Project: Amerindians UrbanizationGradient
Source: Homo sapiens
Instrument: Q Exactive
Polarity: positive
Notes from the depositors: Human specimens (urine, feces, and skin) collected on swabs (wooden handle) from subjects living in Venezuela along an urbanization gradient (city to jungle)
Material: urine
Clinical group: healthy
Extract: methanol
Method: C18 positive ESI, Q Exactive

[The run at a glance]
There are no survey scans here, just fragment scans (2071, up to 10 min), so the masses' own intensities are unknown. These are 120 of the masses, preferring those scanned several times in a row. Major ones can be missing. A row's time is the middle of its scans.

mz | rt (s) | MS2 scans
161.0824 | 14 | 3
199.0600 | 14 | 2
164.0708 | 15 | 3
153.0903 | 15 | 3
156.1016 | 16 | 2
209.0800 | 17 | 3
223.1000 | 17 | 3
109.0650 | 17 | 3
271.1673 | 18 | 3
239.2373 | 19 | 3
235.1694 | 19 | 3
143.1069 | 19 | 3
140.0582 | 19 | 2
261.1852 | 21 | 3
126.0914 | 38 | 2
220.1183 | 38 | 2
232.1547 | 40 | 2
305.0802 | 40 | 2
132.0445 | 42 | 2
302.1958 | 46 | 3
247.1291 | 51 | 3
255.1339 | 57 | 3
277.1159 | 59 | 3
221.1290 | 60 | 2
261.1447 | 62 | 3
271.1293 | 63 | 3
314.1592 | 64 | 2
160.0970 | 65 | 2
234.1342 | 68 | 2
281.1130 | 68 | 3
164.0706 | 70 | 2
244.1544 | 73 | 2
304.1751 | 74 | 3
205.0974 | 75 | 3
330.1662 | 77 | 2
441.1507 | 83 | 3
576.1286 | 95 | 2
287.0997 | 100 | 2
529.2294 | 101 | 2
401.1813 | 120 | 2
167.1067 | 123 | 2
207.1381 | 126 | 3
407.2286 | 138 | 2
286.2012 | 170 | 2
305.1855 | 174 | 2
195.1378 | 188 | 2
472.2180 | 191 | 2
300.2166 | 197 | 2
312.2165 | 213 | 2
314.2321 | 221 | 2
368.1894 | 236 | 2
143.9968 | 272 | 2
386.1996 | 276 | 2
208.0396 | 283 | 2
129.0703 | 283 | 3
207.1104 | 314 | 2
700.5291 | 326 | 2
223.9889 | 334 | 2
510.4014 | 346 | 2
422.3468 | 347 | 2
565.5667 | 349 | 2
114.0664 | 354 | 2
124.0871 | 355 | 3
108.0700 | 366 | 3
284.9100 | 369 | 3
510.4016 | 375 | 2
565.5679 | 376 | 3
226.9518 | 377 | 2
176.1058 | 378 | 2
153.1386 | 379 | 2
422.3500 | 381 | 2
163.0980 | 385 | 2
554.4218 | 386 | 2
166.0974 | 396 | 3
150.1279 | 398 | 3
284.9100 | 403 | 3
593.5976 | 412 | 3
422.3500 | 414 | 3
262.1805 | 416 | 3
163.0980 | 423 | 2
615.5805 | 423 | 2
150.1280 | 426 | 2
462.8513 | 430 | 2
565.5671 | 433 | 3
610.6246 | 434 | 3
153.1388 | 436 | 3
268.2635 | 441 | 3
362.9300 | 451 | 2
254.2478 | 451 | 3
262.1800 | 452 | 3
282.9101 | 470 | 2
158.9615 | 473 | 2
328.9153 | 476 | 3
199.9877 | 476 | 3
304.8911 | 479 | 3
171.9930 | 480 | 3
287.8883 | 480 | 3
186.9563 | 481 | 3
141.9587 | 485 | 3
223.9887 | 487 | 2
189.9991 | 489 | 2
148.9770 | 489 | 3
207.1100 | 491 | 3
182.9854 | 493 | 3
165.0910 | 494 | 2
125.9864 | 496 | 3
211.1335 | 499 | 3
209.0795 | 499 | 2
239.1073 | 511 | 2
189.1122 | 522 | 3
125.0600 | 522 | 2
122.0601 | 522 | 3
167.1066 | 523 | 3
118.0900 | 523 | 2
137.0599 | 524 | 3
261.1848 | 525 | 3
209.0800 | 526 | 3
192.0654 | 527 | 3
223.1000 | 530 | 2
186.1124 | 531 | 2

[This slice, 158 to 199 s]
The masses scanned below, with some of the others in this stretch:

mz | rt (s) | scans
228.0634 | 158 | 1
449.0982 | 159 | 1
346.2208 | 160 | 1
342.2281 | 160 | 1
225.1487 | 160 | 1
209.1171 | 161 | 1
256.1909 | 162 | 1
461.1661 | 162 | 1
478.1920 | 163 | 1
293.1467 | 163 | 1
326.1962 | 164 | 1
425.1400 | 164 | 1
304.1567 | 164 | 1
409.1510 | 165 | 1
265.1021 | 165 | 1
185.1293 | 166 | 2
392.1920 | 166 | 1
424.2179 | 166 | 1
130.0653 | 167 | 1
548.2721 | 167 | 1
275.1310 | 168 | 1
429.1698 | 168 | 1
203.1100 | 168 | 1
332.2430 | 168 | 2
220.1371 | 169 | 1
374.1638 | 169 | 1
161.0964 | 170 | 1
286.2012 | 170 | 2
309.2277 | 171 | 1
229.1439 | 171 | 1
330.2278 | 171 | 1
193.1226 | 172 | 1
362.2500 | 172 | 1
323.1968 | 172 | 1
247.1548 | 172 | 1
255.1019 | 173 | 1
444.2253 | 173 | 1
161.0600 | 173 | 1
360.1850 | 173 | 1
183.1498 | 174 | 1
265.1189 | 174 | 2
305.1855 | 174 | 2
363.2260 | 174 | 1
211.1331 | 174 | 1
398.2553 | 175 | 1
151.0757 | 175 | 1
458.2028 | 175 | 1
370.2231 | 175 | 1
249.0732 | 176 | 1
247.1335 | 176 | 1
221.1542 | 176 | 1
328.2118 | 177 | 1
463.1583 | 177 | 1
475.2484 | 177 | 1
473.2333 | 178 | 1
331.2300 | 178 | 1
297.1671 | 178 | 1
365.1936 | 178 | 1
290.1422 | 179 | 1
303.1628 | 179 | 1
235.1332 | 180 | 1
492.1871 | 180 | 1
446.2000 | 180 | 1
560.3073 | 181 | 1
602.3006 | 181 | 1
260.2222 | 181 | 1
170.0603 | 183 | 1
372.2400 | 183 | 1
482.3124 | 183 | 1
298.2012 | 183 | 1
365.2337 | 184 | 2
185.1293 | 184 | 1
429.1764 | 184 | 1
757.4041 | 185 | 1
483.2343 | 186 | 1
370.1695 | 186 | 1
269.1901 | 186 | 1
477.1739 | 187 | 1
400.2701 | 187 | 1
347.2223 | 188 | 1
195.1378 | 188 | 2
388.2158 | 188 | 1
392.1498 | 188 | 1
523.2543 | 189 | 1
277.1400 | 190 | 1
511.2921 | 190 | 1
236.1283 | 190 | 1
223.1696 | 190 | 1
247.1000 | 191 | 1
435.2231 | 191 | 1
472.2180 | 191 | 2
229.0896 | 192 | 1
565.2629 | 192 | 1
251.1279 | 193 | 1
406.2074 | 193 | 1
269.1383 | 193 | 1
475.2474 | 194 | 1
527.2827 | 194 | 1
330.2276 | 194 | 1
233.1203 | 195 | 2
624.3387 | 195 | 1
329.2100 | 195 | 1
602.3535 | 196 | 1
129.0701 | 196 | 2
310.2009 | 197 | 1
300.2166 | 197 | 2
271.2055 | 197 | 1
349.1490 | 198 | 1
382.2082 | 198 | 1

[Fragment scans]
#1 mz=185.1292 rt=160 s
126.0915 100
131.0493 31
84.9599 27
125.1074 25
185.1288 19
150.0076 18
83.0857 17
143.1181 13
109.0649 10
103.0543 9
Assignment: C9H17N2O2+; most likely C9H16N2O2 as [M+H]+. No structure assigned. (p = 0.87).
Fragment ions:
  185.1288 C9H17N2O2+ precursor
  143.1181 C7H15N2O+
  126.0915 C7H12NO+
  125.1074 C7H13N2+
  109.0649 C7H9O+
  103.0543 C8H7+
  83.0857 C6H11+

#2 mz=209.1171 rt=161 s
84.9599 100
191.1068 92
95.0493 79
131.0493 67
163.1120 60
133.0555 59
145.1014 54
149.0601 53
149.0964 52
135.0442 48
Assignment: The ion is C12H17O3+. (p = 1.00).
Fragment ions:
  191.1068 C12H15O2+
  163.1120 C11H15O+
  149.0964 C10H13O+
  149.0601 C9H9O2+
  145.1014 C11H13+
  135.0442 C8H7O2+
  131.0493 C9H7O+
  95.0493 C6H7O+

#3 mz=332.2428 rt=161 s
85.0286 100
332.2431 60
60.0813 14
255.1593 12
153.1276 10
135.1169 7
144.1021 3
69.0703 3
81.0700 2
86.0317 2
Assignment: Lipid: CAR 10:0;O (C17H33NO5, [M+H]+). The places of the oxygens and of any double bond are not determined.
Fragment ions:
  332.2431 C17H34NO5+ precursor
  255.1593 C14H23O4+
  153.1276 C10H17O+
  135.1169 C10H15+
  85.0286 C4H5O2+
  60.0813 C3H10N+

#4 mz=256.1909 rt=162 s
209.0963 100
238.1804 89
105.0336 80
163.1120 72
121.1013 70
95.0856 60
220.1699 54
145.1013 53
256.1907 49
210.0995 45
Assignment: The ion is C14H26NO3+. (p = 0.98).
Fragment ions:
  256.1907 C14H26NO3+ precursor
  238.1804 C14H24NO2+
  220.1699 C14H22NO+
  163.1120 C11H15O+
  145.1013 C11H13+
  121.1013 C9H13+
  105.0336 C7H5O+
  95.0856 C7H11+

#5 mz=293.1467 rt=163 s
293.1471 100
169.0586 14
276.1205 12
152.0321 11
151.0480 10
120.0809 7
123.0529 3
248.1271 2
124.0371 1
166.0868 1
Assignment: A weak lead: FA 8:1 amide of glutamine, C13H22N2O4, [M+Na]+. (p = 0.57).
Fragment ions:
  293.1471 C13H22N2NaO4+ precursor
  276.1205 C13H19NNaO4+
  248.1271 C12H19NNaO3+
  169.0586 C5H10N2NaO3+
  166.0868 C9H12NO2+
  152.0321 C5H7NNaO3+
  151.0480 C5H8N2NaO2+
  124.0371 C4H7NNaO2+
  123.0529 C4H8N2NaO+
  120.0809 C8H10N+

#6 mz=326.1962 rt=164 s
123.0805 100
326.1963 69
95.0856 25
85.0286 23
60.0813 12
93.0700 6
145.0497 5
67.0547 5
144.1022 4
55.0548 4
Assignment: A weak lead: CAR 10:3;O, C17H27NO5, [M+H]+. (p = 0.58).
Fragment ions:
  326.1963 C17H28NO5+ precursor
  145.0497 C6H9O4+
  144.1022 C7H14NO2+
  123.0805 C8H11O+
  95.0856 C7H11+
  93.0700 C7H9+
  85.0286 C4H5O2+
  67.0547 C5H7+
  60.0813 C3H10N+

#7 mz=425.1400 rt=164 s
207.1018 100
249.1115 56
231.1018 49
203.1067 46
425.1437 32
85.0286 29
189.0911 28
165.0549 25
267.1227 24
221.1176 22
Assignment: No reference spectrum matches. Ranked ion formulas (unconfirmed): C15H25N2O12+ 0.77; C27H21O5+ 0.09. The first would be C15H24N2O12 as [M+H]+. If C15H25N2O12+: assigned product ions: 267.1227 C14H19O5+, 249.1115 C14H17O4+, 231.1018 C14H15O3+, 221.1176 C13H17O3+, 207.1018 C12H15O3+, 203.1067 C13H15O2+, 189.0911 C12H13O2+, 165.0549 C9H9O3+, 85.0286 C4H5O2+.

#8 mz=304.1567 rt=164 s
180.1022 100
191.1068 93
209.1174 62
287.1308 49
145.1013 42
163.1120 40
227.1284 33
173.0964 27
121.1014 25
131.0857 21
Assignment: Ion formula probably C14H26NO4S+. A better scan would help confirm this. (p = 0.80).
Fragment ions:
  287.1308 C14H23O4S+
  227.1284 C12H19O4+
  209.1174 C12H17O3+
  191.1068 C12H15O2+
  180.1022 C10H14NO2+
  173.0964 C12H13O+
  163.1120 C11H15O+
  145.1013 C11H13+
  131.0857 C10H11+
  121.1014 C9H13+

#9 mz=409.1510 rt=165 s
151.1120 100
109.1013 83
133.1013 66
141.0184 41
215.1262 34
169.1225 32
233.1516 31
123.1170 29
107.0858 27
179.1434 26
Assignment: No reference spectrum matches. Ranked ion formulas (unconfirmed): C21H21N4O5+ 0.41. Fragments with one fitting formula: 151.1120 C10H15O+, 133.1013 C10H13+, 123.1170 C9H15+, 109.1013 C8H13+, 107.0858 C8H11+.

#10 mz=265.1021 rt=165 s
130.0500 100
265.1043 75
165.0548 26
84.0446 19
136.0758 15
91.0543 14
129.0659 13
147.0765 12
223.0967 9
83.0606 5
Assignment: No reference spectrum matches. Formula: undetermined. Fragments with one fitting formula: 147.0765 C5H11N2O3+, 136.0758 C8H10NO+, 130.0500 C5H8NO3+, 129.0659 C5H9N2O2+, 91.0543 C7H7+, 84.0446 C4H6NO+. Commonly read as 136.0758 (tyrosine immonium), 84.0446 (glutamate or glutamine fragment), though other structures fit.

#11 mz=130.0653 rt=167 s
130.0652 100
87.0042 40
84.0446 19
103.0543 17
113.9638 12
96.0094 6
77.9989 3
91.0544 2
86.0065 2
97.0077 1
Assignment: The ion is C9H8N+. A better scan would help confirm this.

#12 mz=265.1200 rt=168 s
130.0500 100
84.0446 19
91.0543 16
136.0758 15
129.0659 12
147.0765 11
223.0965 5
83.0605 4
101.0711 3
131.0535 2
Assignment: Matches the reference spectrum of Phenylacetylglutamine. Formula C13H16N2O4, ion [M+H]+, structure NC(=O)CCC(NC(=O)Cc1ccccc1)C(=O)O.
Fragment ions:
  147.0765 C5H11N2O3+ (*NC(CCC(N)=O)C(=O)O)
  136.0758 C8H10NO+ (*NC(=O)Cc1ccccc1)
  130.0500 C5H8NO3+ (*C(CCC(N)=O)C(=O)O)
  129.0659 C5H9N2O2+
  101.0711 C4H9N2O+
  91.0543 C7H7+ benzyl/tropylium
  84.0446 C4H6NO+
  83.0605 C4H7N2+

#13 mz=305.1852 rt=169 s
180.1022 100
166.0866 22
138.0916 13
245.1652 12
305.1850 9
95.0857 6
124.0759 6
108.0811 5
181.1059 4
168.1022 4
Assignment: The ion is C17H25N2O3+. (p = 0.98).
Fragment ions:
  305.1850 C17H25N2O3+ precursor
  245.1652 C15H21N2O+
  180.1022 C10H14NO2+
  166.0866 C9H12NO2+
  138.0916 C8H12NO+
  124.0759 C7H10NO+
  108.0811 C7H10N+
  95.0857 C7H11+

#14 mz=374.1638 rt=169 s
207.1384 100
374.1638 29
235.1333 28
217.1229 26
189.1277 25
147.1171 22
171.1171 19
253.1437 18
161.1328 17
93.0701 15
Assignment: Ion formula probably C17H28NO6S+. (p = 0.59).
Fragment ions:
  374.1638 C17H28NO6S+ precursor
  253.1437 C14H21O4+
  235.1333 C14H19O3+
  217.1229 C14H17O2+
  207.1384 C13H19O2+
  189.1277 C13H17O+
  171.1171 C13H15+
  161.1328 C12H17+
  147.1171 C11H15+
  93.0701 C7H9+

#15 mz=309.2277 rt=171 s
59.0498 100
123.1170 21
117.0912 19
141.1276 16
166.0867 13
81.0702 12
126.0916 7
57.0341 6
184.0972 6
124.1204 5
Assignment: Formula C15H32O6, ion [M+H]+. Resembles PPG (5) (CC(O)COC(C)COC(C)COC(C)COC(C)CO) but not peak for peak; possibly an isomer.
Fragment ions:
  123.1170 C9H15+
  117.0912 C6H13O2+
  81.0702 C6H9+
  59.0498 C3H7O+
  57.0341 C3H5O+

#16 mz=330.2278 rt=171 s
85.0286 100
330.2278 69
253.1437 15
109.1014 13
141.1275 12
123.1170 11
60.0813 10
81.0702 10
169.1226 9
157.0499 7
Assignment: Lipid: CAR 10:1;O (C17H31NO5, [M+H]+).
Fragment ions:
  330.2278 C17H32NO5+ precursor
  253.1437 C14H21O4+
  169.1226 C10H17O2+
  157.0499 C7H9O4+
  141.1275 C9H17O+
  123.1170 C9H15+
  109.1014 C8H13+
  85.0286 C4H5O2+
  81.0702 C6H9+
  60.0813 C3H10N+

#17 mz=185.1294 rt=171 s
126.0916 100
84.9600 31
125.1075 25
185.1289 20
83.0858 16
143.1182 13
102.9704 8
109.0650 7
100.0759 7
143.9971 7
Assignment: C9H17N2O2+; most likely C9H16N2O2 as [M+H]+. No structure assigned. (p = 0.93).
Structure candidates for C9H16N2O2 [M+H]+, most likely first:
  N-[3-(2-oxopyrrolidin-1-yl)propyl]acetamide, CC(=O)NCCCN1CCCC1=O (49%)
  other (51%)
Fragment ions:
  185.1289 C9H17N2O2+ precursor
  143.1182 C7H15N2O+
  126.0916 C7H12NO+
  125.1075 C7H13N2+
  109.0650 C7H9O+
  100.0759 C5H10NO+
  83.0858 C6H11+

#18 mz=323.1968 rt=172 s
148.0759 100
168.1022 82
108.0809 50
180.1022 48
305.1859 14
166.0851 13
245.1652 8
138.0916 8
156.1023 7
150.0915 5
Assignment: C17H27N2O4+; most likely C17H26N2O4 as [M+H]+. No structure assigned. (p = 0.76).
Fragment ions:
  305.1859 C17H25N2O3+
  245.1652 C15H21N2O+
  180.1022 C10H14NO2+
  168.1022 C9H14NO2+
  156.1023 C8H14NO2+
  150.0915 C9H12NO+
  148.0759 C9H10NO+
  138.0916 C8H12NO+
  108.0809 C7H10N+

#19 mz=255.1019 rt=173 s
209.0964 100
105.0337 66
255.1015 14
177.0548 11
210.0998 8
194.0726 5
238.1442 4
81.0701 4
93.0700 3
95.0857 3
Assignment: Formula C16H14O3, ion [M+H]+. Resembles Ketoprofen (CC(C(=O)O)c1cccc(C(=O)c2ccccc2)c1) but not peak for peak; possibly an isomer.
Fragment ions:
  255.1015 C16H15O3+ precursor
  209.0964 C15H13O+
  177.0548 C10H9O3+
  105.0337 C7H5O+

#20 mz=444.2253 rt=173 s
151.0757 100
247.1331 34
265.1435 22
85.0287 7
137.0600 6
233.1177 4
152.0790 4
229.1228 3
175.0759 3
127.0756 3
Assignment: C21H34NO9+; most likely C21H30O9 as [M+NH4]+. No structure assigned. (p = 0.99).
Structure candidates for C21H30O9 [M+NH4]+, most likely first:
  gamma-CEHC Glc, Cc1c(OC2OC(CO)C(O)C(O)C2O)cc2c(c1C)OC(C)(CCC(=O)O)CC2 (37%)
  other (63%)
Fragment ions:
  265.1435 C15H21O4+
  247.1331 C15H19O3+
  233.1177 C14H17O3+
  151.0757 C9H11O2+
  137.0600 C8H9O2+
  85.0287 C4H5O2+

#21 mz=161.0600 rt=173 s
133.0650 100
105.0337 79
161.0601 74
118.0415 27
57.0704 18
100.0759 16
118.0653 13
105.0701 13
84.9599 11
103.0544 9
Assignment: The ion is C10H9O2+. (p = 1.00).
Fragment ions:
  161.0601 C10H9O2+ precursor
  133.0650 C9H9O+
  118.0415 C8H6O+•
  105.0701 C8H9+
  105.0337 C7H5O+
  103.0544 C8H7+

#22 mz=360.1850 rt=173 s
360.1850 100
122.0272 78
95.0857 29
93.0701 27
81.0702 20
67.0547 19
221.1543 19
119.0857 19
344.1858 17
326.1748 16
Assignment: Ion formula probably C17H30NO5S+. A better scan would help confirm this. (p = 0.80).
Fragment ions:
  360.1850 C17H30NO5S+ precursor
  221.1543 C14H21O2+
  122.0272 C3H8NO2S+
  119.0857 C9H11+
  95.0857 C7H11+
  93.0701 C7H9+
  81.0702 C6H9+
  67.0547 C5H7+

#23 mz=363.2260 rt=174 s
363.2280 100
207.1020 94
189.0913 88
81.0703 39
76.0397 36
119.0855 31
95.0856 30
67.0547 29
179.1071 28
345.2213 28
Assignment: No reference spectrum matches. Formula: undetermined. Fragments with one fitting formula: 119.0855 C9H11+, 95.0856 C7H11+, 81.0703 C6H9+, 76.0397 C2H6NO2+, 67.0547 C5H7+.

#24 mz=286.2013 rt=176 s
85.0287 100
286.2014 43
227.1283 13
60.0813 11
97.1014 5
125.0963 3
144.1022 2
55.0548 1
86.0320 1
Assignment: The ion is C15H28NO4+. (p = 1.00).
Fragment ions:
  286.2014 C15H28NO4+ precursor
  227.1283 C12H19O4+
  97.1014 C7H13+
  85.0287 C4H5O2+
  60.0813 C3H10N+

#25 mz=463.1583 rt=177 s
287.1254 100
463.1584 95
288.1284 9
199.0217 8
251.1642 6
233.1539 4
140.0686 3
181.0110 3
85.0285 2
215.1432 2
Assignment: C21H28NaO10+; most likely C21H28O10 as [M+Na]+. No structure assigned. (p = 0.94).
Structure candidates for C21H28O10 [M+Na]+, most likely first:
  gamma-CEHC glucuronide, Cc1c(OC2OC(C(=O)O)C(O)C(O)C2O)cc2c(c1C)OC(C)(CCC(=O)O)CC2 (44%)
  other (56%)
Fragment ions:
  463.1584 C21H28NaO10+ precursor
  287.1254 C15H20NaO4+
  251.1642 C15H23O3+
  233.1539 C15H21O2+
  199.0217 C6H8NaO6+

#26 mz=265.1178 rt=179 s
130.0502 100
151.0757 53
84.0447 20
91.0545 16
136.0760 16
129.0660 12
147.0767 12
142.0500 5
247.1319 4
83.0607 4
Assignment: C13H16N2O4, [M+H]+: Phenylacetylglutamine or an isomer (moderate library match). NC(=O)CCC(NC(=O)Cc1ccccc1)C(=O)O.
Fragment ions:
  147.0767 C5H11N2O3+
  136.0760 C8H10NO+
  130.0502 C5H8NO3+
  129.0660 C5H9N2O2+
  91.0545 C7H7+
  84.0447 C4H6NO+
  83.0607 C4H7N2+

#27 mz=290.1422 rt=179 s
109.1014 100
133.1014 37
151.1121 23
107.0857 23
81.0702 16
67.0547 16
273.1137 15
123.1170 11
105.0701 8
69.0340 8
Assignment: The ion is C13H24NO4S+. (p = 0.99).
Fragment ions:
  151.1121 C10H15O+
  133.1014 C10H13+
  123.1170 C9H15+
  109.1014 C8H13+
  107.0857 C8H11+
  105.0701 C8H9+
  81.0702 C6H9+
  69.0340 C4H5O+
  67.0547 C5H7+

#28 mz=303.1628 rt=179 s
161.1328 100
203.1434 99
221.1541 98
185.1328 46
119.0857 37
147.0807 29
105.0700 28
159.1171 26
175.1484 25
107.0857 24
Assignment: Level 4: C15H26O4S | [M+H]+.
Fragment ions:
  221.1541 C14H21O2+
  203.1434 C14H19O+
  185.1328 C14H17+
  175.1484 C13H19+
  161.1328 C12H17+
  159.1171 C12H15+
  147.0807 C10H11O+
  119.0857 C9H11+
  107.0857 C8H11+
  105.0700 C8H9+

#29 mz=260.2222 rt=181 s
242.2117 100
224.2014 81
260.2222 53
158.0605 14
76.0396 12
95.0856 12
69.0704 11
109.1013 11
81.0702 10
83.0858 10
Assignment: C14H30NO3+; most likely C14H29NO3 as [M+H]+. No structure assigned. (p = 0.86).
Fragment ions:
  260.2222 C14H30NO3+ precursor
  242.2117 C14H28NO2+
  224.2014 C14H26NO+
  109.1013 C8H13+
  95.0856 C7H11+
  83.0858 C6H11+
  81.0702 C6H9+
  76.0396 C2H6NO2+
  69.0704 C5H9+

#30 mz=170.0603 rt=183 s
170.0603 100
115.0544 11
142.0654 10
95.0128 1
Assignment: The ion is C11H8NO+. (p = 1.00).
Structure candidates for C11H9NO2 [M+H-H2O]+, most likely first:
  3-amino-2-naphthoic acid, Nc1cc2ccccc2cc1C(=O)O (26%)
  other (74%)
Fragment ions:
  170.0603 C11H8NO+ precursor
  142.0654 C10H8N+
  115.0544 C9H7+

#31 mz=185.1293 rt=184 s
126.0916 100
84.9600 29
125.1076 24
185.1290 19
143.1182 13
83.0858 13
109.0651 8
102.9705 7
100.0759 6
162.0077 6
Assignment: C9H17N2O2+; most likely C9H16N2O2 as [M+H]+. No structure assigned. (p = 0.92).
Structure candidates for C9H16N2O2 [M+H]+, most likely first:
  N-[3-(2-oxopyrrolidin-1-yl)propyl]acetamide, CC(=O)NCCCN1CCCC1=O (49%)
  other (51%)
Fragment ions:
  185.1290 C9H17N2O2+ precursor
  143.1182 C7H15N2O+
  126.0916 C7H12NO+
  125.1076 C7H13N2+
  109.0651 C7H9O+
  100.0759 C5H10NO+
  83.0858 C6H11+

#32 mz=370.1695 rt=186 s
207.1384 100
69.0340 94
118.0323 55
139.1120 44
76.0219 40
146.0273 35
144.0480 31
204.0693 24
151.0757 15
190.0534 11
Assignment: C18H28NO5S+; most likely C18H27NO5S as [M+H]+. No structure assigned. (p = 0.99).
Structure candidates for C18H27NO5S [M+H]+, most likely first:
  CC(=O)NC(CSC(C)CC(=O)C1C(C)=CC(=O)CC1(C)C)C(=O)O (in silico) (12%)
  other (88%)
Fragment ions:
  207.1384 C13H19O2+
  204.0693 C8H14NO3S+
  190.0534 C7H12NO3S+
  151.0757 C9H11O2+
  146.0273 C5H8NO2S+
  144.0480 C6H10NOS+
  139.1120 C9H15O+
  118.0323 C4H8NOS+
  76.0219 C2H6NS+
  69.0340 C4H5O+

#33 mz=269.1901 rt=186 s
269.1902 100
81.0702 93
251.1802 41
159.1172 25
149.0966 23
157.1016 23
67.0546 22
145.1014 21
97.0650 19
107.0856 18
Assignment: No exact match. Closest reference: Dehydroepiandrosterone, CC12CCC3C(CC=C4CC(O)CCC43C)C1CCC2=O ([M+H-H2O]+ 271.2056), shifted by -2.0157 (-H2). That gives C19H25O+. The link is tentative.
Fragment ions:
  269.1902 C19H25O+ precursor
  251.1802 C19H23+
  159.1172 C12H15+
  157.1016 C12H13+
  145.1014 C11H13+
  107.0856 C8H11+
  97.0650 C6H9O+
  81.0702 C6H9+
  67.0546 C5H7+

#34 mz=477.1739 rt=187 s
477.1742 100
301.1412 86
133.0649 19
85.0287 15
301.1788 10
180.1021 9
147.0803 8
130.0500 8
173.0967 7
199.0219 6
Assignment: C22H30NaO10+; most likely C22H30O10 as [M+Na]+. No structure assigned. (p = 0.91).
Fragment ions:
  477.1742 C22H30NaO10+ precursor
  301.1412 C16H22NaO4+
  199.0219 C6H8NaO6+
  173.0967 C12H13O+
  147.0803 C10H11O+
  133.0649 C9H9O+
  85.0287 C4H5O2+

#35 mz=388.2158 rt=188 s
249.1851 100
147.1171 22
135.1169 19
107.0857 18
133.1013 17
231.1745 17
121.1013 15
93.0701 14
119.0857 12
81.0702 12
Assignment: The ion is C19H34NO5S+. (p = 0.95).
Fragment ions:
  249.1851 C16H25O2+
  231.1745 C16H23O+
  147.1171 C11H15+
  135.1169 C10H15+
  133.1013 C10H13+
  121.1013 C9H13+
  119.0857 C9H11+
  107.0857 C8H11+
  93.0701 C7H9+
  81.0702 C6H9+

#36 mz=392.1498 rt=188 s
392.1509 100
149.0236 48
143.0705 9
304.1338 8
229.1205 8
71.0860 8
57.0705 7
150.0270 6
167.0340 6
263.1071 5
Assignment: C18H27NNaO5S+; most likely C18H27NO5S as [M+Na]+. No structure assigned. This ion alone may not settle the call. (p = 0.90).
Fragment ions:
  392.1509 C18H27NNaO5S+ precursor
  304.1338 C15H23NNaO2S+
  263.1071 C13H20NaO2S+
  229.1205 C13H18NaO2+
  167.0340 C8H7O4+
  149.0236 C8H5O3+
  143.0705 C7H11O3+
  71.0860 C5H11+
  57.0705 C4H9+

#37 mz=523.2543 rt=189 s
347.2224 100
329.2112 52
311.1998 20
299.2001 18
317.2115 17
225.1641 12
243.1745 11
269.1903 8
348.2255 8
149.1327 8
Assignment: C27H39O10+; most likely C27H38O10 as [M+H]+. No structure assigned. (p = 0.91).
Fragment ions:
  347.2224 C21H31O4+
  329.2112 C21H29O3+
  317.2115 C20H29O3+
  311.1998 C21H27O2+
  299.2001 C20H27O2+
  269.1903 C19H25O+
  243.1745 C17H23O+
  225.1641 C17H21+
  149.1327 C11H17+

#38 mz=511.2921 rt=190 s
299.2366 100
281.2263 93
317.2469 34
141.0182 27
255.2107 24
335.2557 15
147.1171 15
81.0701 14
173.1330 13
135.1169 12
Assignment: C27H43O9+; most likely C27H42O9 as [M+H]+. No structure assigned. (p = 0.92). Class: Steroids and steroid derivatives.
Fragment ions:
  317.2469 C21H33O2+
  299.2366 C21H31O+
  281.2263 C21H29+
  255.2107 C19H27+
  173.1330 C13H17+
  147.1171 C11H15+
  141.0182 C6H5O4+
  135.1169 C10H15+
  81.0701 C6H9+

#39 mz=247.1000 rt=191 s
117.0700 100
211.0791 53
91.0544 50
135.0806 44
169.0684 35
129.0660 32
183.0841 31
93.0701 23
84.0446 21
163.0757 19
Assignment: C11H19O4S+; most likely C11H18O4S as [M+H]+. No structure assigned. (p = 0.98).
Fragment ions:
  211.0791 C11H15O2S+
  183.0841 C10H15OS+
  169.0684 C9H13OS+
  163.0757 C10H11O2+
  135.0806 C9H11O+
  117.0700 C9H9+
  93.0701 C7H9+
  91.0544 C7H7+

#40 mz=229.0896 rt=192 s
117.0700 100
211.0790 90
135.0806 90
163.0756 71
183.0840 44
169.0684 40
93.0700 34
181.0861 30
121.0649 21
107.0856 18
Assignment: Elutes with scan 39, and the two masses fit one molecule, C11H18O4S, as [M+H]+ there and [M+H-H2O]+ here. That would make the ion C11H17O3S+.
Fragment ions:
  211.0790 C11H15O2S+
  183.0840 C10H15OS+
  181.0861 C10H13O3+
  169.0684 C9H13OS+
  163.0756 C10H11O2+
  135.0806 C9H11O+
  121.0649 C8H9O+
  117.0700 C9H9+
  107.0856 C8H11+
  93.0700 C7H9+

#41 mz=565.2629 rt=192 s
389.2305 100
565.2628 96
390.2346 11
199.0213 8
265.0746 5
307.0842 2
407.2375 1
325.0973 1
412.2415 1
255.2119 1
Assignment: C27H42NaO11+; most likely C27H42O11 as [M+Na]+. No structure assigned. (p = 0.98).
Structure candidates for C27H42O11 [M+Na]+, most likely first:
  Cortolone-3-glucuronide, CC12CC(OC3OC(C(=O)O)C(O)C(O)C3O)CCC1CCC1C2C(=O)CC2(C)C1CCC2(O)C(O)CO (21%)
  CC12CCC(O)CC1CCC1C2C(O)CC2(C)C1CCC2(O)C(=O)COC1OC(C(=O)O)C(O)C(O)C1O (11%)
  CC12CCC(OC3OC(C(=O)O)C(O)C(O)C3O)CC1CCC1C2C(O)CC2(C)C1CCC2(O)C(=O)CO (8%)
  CC12CC(=O)C(OC3OC(C(=O)O)C(O)C(O)C3O)CC1CCC1C2C(O)CC2(C)C1CCC2(O)CCO (5%)
  other (55%)
Fragment ions:
  565.2628 C27H42NaO11+ precursor
  389.2305 C21H34NaO5+
  199.0213 C6H8NaO6+

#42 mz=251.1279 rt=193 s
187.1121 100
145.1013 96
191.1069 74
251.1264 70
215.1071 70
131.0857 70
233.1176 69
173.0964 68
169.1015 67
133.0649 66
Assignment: Level 3: related to the [M+H]+ ion of Burrodin, C=C1C(=O)OC2CC(C)C3C(O)CC(=O)C3(C)CC12, with -CH2 (-14.0157 Da). So [M+H]+ of C14H18O4. The formula is firmer than the structure.
Fragment ions:
  251.1264 C14H19O4+ precursor
  233.1176 C14H17O3+
  215.1071 C14H15O2+
  191.1069 C12H15O2+
  187.1121 C13H15O+
  173.0964 C12H13O+
  169.1015 C13H13+
  145.1013 C11H13+
  131.0857 C10H11+

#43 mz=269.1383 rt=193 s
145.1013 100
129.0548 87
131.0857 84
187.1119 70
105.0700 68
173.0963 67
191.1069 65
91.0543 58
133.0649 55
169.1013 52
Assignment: Level 3: related to the [M+H]+ ion of Verrucarol, CC1=CC2OC3CC(O)C(C)(C2(CO)CC1)C31CO1, with +O -CH2 (+1.9793 Da). Ion C14H21O5+, neutral C14H20O5. The formula is firmer than the structure.
Fragment ions:
  191.1069 C12H15O2+
  187.1119 C13H15O+
  173.0963 C12H13O+
  169.1013 C13H13+
  145.1013 C11H13+
  133.0649 C9H9O+
  131.0857 C10H11+
  129.0548 C6H9O3+
  105.0700 C8H9+
  91.0543 C7H7+

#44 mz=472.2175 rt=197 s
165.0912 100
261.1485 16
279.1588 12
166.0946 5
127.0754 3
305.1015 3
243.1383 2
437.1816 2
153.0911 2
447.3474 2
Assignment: Elutes with scan 34, and the two masses fit one molecule, C22H30O10, as [M+Na]+ there and [M+NH4]+ here. [M+NH4]+ of C22H30O10; probably alpha-CEHC glucuronide, Cc1c(C)c2c(c(C)c1OC1OC(C(=O)O)C(O)C(O)C1O)CCC(C)(CCC(=O)O)O2 or a near isomer. (p = 0.86).
Structure candidates for C22H30O10 [M+NH4]+, most likely first:
  alpha-CEHC glucuronide, Cc1c(C)c2c(c(C)c1OC1OC(C(=O)O)C(O)C(O)C1O)CCC(C)(CCC(=O)O)O2 (36%)
  other (64%)
Fragment ions:
  279.1588 C16H23O4+
  261.1485 C16H21O3+
  165.0912 C10H13O2+

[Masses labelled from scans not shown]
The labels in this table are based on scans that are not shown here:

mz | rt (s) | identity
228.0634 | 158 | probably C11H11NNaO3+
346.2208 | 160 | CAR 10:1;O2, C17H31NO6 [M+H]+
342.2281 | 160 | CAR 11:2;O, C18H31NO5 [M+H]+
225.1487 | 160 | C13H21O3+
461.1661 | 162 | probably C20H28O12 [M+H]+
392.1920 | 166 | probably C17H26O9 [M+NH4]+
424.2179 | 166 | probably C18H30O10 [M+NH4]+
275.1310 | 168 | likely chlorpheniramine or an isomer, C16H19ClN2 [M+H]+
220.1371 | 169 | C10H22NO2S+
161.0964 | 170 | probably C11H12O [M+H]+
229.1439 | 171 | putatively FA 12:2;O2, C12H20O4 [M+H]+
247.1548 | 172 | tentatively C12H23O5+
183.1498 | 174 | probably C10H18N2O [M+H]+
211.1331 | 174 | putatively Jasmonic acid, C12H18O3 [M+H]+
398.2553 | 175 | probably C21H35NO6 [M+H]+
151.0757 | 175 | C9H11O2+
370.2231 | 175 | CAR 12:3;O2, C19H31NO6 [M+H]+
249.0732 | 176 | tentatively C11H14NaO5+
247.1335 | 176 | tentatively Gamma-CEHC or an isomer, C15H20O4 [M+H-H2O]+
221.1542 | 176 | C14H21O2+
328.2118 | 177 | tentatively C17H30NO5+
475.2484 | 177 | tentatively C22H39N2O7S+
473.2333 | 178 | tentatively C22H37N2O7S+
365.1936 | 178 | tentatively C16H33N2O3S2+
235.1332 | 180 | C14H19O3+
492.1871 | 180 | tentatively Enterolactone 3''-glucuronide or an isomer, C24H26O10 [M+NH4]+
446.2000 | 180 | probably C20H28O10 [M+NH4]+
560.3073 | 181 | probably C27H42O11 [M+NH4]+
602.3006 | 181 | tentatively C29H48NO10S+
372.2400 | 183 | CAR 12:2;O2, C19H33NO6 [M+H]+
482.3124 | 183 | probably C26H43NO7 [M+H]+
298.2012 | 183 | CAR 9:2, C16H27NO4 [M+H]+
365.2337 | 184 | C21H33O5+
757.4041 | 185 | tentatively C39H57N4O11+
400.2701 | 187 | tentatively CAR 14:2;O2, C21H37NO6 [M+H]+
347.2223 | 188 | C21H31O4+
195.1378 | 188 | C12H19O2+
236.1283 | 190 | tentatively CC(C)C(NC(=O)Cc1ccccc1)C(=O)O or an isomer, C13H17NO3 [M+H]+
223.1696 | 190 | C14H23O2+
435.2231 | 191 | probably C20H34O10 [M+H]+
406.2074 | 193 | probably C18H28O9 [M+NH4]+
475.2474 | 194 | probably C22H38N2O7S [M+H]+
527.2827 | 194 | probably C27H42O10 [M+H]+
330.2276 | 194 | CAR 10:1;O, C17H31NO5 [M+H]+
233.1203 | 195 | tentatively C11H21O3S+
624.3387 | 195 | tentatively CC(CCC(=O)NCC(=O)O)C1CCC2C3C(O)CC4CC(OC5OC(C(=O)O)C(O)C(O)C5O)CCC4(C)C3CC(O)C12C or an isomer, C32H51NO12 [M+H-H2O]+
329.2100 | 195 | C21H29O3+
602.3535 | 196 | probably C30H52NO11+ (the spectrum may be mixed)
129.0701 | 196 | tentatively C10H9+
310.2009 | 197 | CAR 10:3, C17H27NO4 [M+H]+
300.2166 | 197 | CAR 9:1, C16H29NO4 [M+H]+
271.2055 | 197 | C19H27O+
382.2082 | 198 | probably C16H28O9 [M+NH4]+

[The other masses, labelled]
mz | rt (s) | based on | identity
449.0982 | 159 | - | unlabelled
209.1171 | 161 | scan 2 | C12H17O3+
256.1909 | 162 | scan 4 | C14H26NO3+
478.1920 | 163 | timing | probably [M+NH4]+ of the molecule that gives 461.1661 (C20H28O12)
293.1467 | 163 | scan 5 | tentatively FA 8:1 amide of glutamine, C13H22N2O4 [M+Na]+
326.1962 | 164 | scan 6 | tentatively CAR 10:3;O, C17H27NO5 [M+H]+
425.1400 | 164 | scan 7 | unlabelled
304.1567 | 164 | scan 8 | tentatively C14H26NO4S+
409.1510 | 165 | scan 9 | unlabelled
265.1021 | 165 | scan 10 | unlabelled
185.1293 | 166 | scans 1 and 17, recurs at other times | probably C9H16N2O2 [M+H]+ (perhaps background, or a peak's tail)
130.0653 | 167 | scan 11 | probably C9H8N+
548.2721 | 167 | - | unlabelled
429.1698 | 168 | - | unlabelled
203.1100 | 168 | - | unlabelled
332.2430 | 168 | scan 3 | CAR 10:0;O, C17H33NO5 [M+H]+
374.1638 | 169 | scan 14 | tentatively C17H28NO6S+
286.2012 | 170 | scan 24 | C15H28NO4+
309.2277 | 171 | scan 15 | tentatively PPG (5) or an isomer, C15H32O6 [M+H]+, usually a lab contaminant
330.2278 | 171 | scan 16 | CAR 10:1;O, C17H31NO5 [M+H]+
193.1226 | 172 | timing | probably [M+H-H2O]+ of the molecule that gives 211.1331 (putatively Jasmonic acid)
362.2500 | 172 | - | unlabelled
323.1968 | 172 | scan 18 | probably C17H26N2O4 [M+H]+
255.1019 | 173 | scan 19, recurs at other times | tentatively Ketoprofen or an isomer, C16H14O3 [M+H]+ (perhaps background, or a peak's tail)
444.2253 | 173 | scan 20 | probably C21H30O9 [M+NH4]+
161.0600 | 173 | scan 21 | C10H9O2+
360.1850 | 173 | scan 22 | tentatively C17H30NO5S+
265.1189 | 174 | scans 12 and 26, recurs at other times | putatively Phenylacetylglutamine, C13H16N2O4 [M+H]+ (perhaps background, or a peak's tail)
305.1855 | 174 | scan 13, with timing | probably [M+H-H2O]+ of the molecule that gives 323.1968 (C17H26N2O4)
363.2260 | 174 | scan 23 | unlabelled
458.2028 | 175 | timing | probably [M+NH4]+ of the molecule that gives 463.1583 (C21H28O10)
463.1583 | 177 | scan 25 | probably C21H28O10 [M+Na]+
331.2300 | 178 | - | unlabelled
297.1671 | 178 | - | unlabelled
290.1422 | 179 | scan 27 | C13H24NO4S+
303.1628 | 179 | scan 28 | probably C15H26O4S [M+H]+
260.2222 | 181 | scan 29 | probably C14H29NO3 [M+H]+
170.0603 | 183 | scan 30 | C11H8NO+
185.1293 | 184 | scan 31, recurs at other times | probably C9H16N2O2 [M+H]+ (perhaps background, or a peak's tail)
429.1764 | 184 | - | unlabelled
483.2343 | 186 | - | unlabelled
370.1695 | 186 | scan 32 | probably C18H27NO5S [M+H]+
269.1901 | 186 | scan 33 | C19H25O+
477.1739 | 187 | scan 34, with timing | probably [M+Na]+ of the molecule that gives 472.2180 (likely alpha-CEHC glucuronide or an isomer)
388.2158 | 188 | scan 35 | C19H34NO5S+
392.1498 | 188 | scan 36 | probably C18H27NO5S [M+Na]+
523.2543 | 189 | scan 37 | probably C27H38O10 [M+H]+
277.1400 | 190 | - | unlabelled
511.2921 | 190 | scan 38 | probably C27H42O9 [M+H]+
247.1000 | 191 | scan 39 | probably C11H18O4S [M+H]+
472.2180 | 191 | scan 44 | likely alpha-CEHC glucuronide or an isomer, C22H30O10 [M+NH4]+
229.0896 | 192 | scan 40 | C11H17O3S+
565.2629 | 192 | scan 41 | probably C27H42O11 [M+Na]+
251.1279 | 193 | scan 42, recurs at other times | probably C14H18O4 [M+H]+ (perhaps background, or a peak's tail)
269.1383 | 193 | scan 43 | probably C14H20O5 [M+H]+
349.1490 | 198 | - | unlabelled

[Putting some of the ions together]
- At 162 s, 2 masses probably come from one molecule, C20H28O12: 461.1661 [M+H]+ and 478.1920 [M+NH4]+.
- At 172 s, 2 masses probably come from one molecule, C17H26N2O4: 323.1968 [M+H]+ and 305.1855 [M+H-H2O]+.
- At 174 s, 2 masses probably come from one molecule, putatively Jasmonic acid (C12H18O3): 211.1331 [M+H]+ and 193.1226 [M+H-H2O]+.
- At 177 s, 2 masses probably come from one molecule, C21H28O10: 463.1583 [M+Na]+ and 458.2028 [M+NH4]+.
- At 191 s, 2 masses probably come from one molecule, likely alpha-CEHC glucuronide or an isomer (C22H30O10): 472.2180 [M+NH4]+ and 477.1739 [M+Na]+.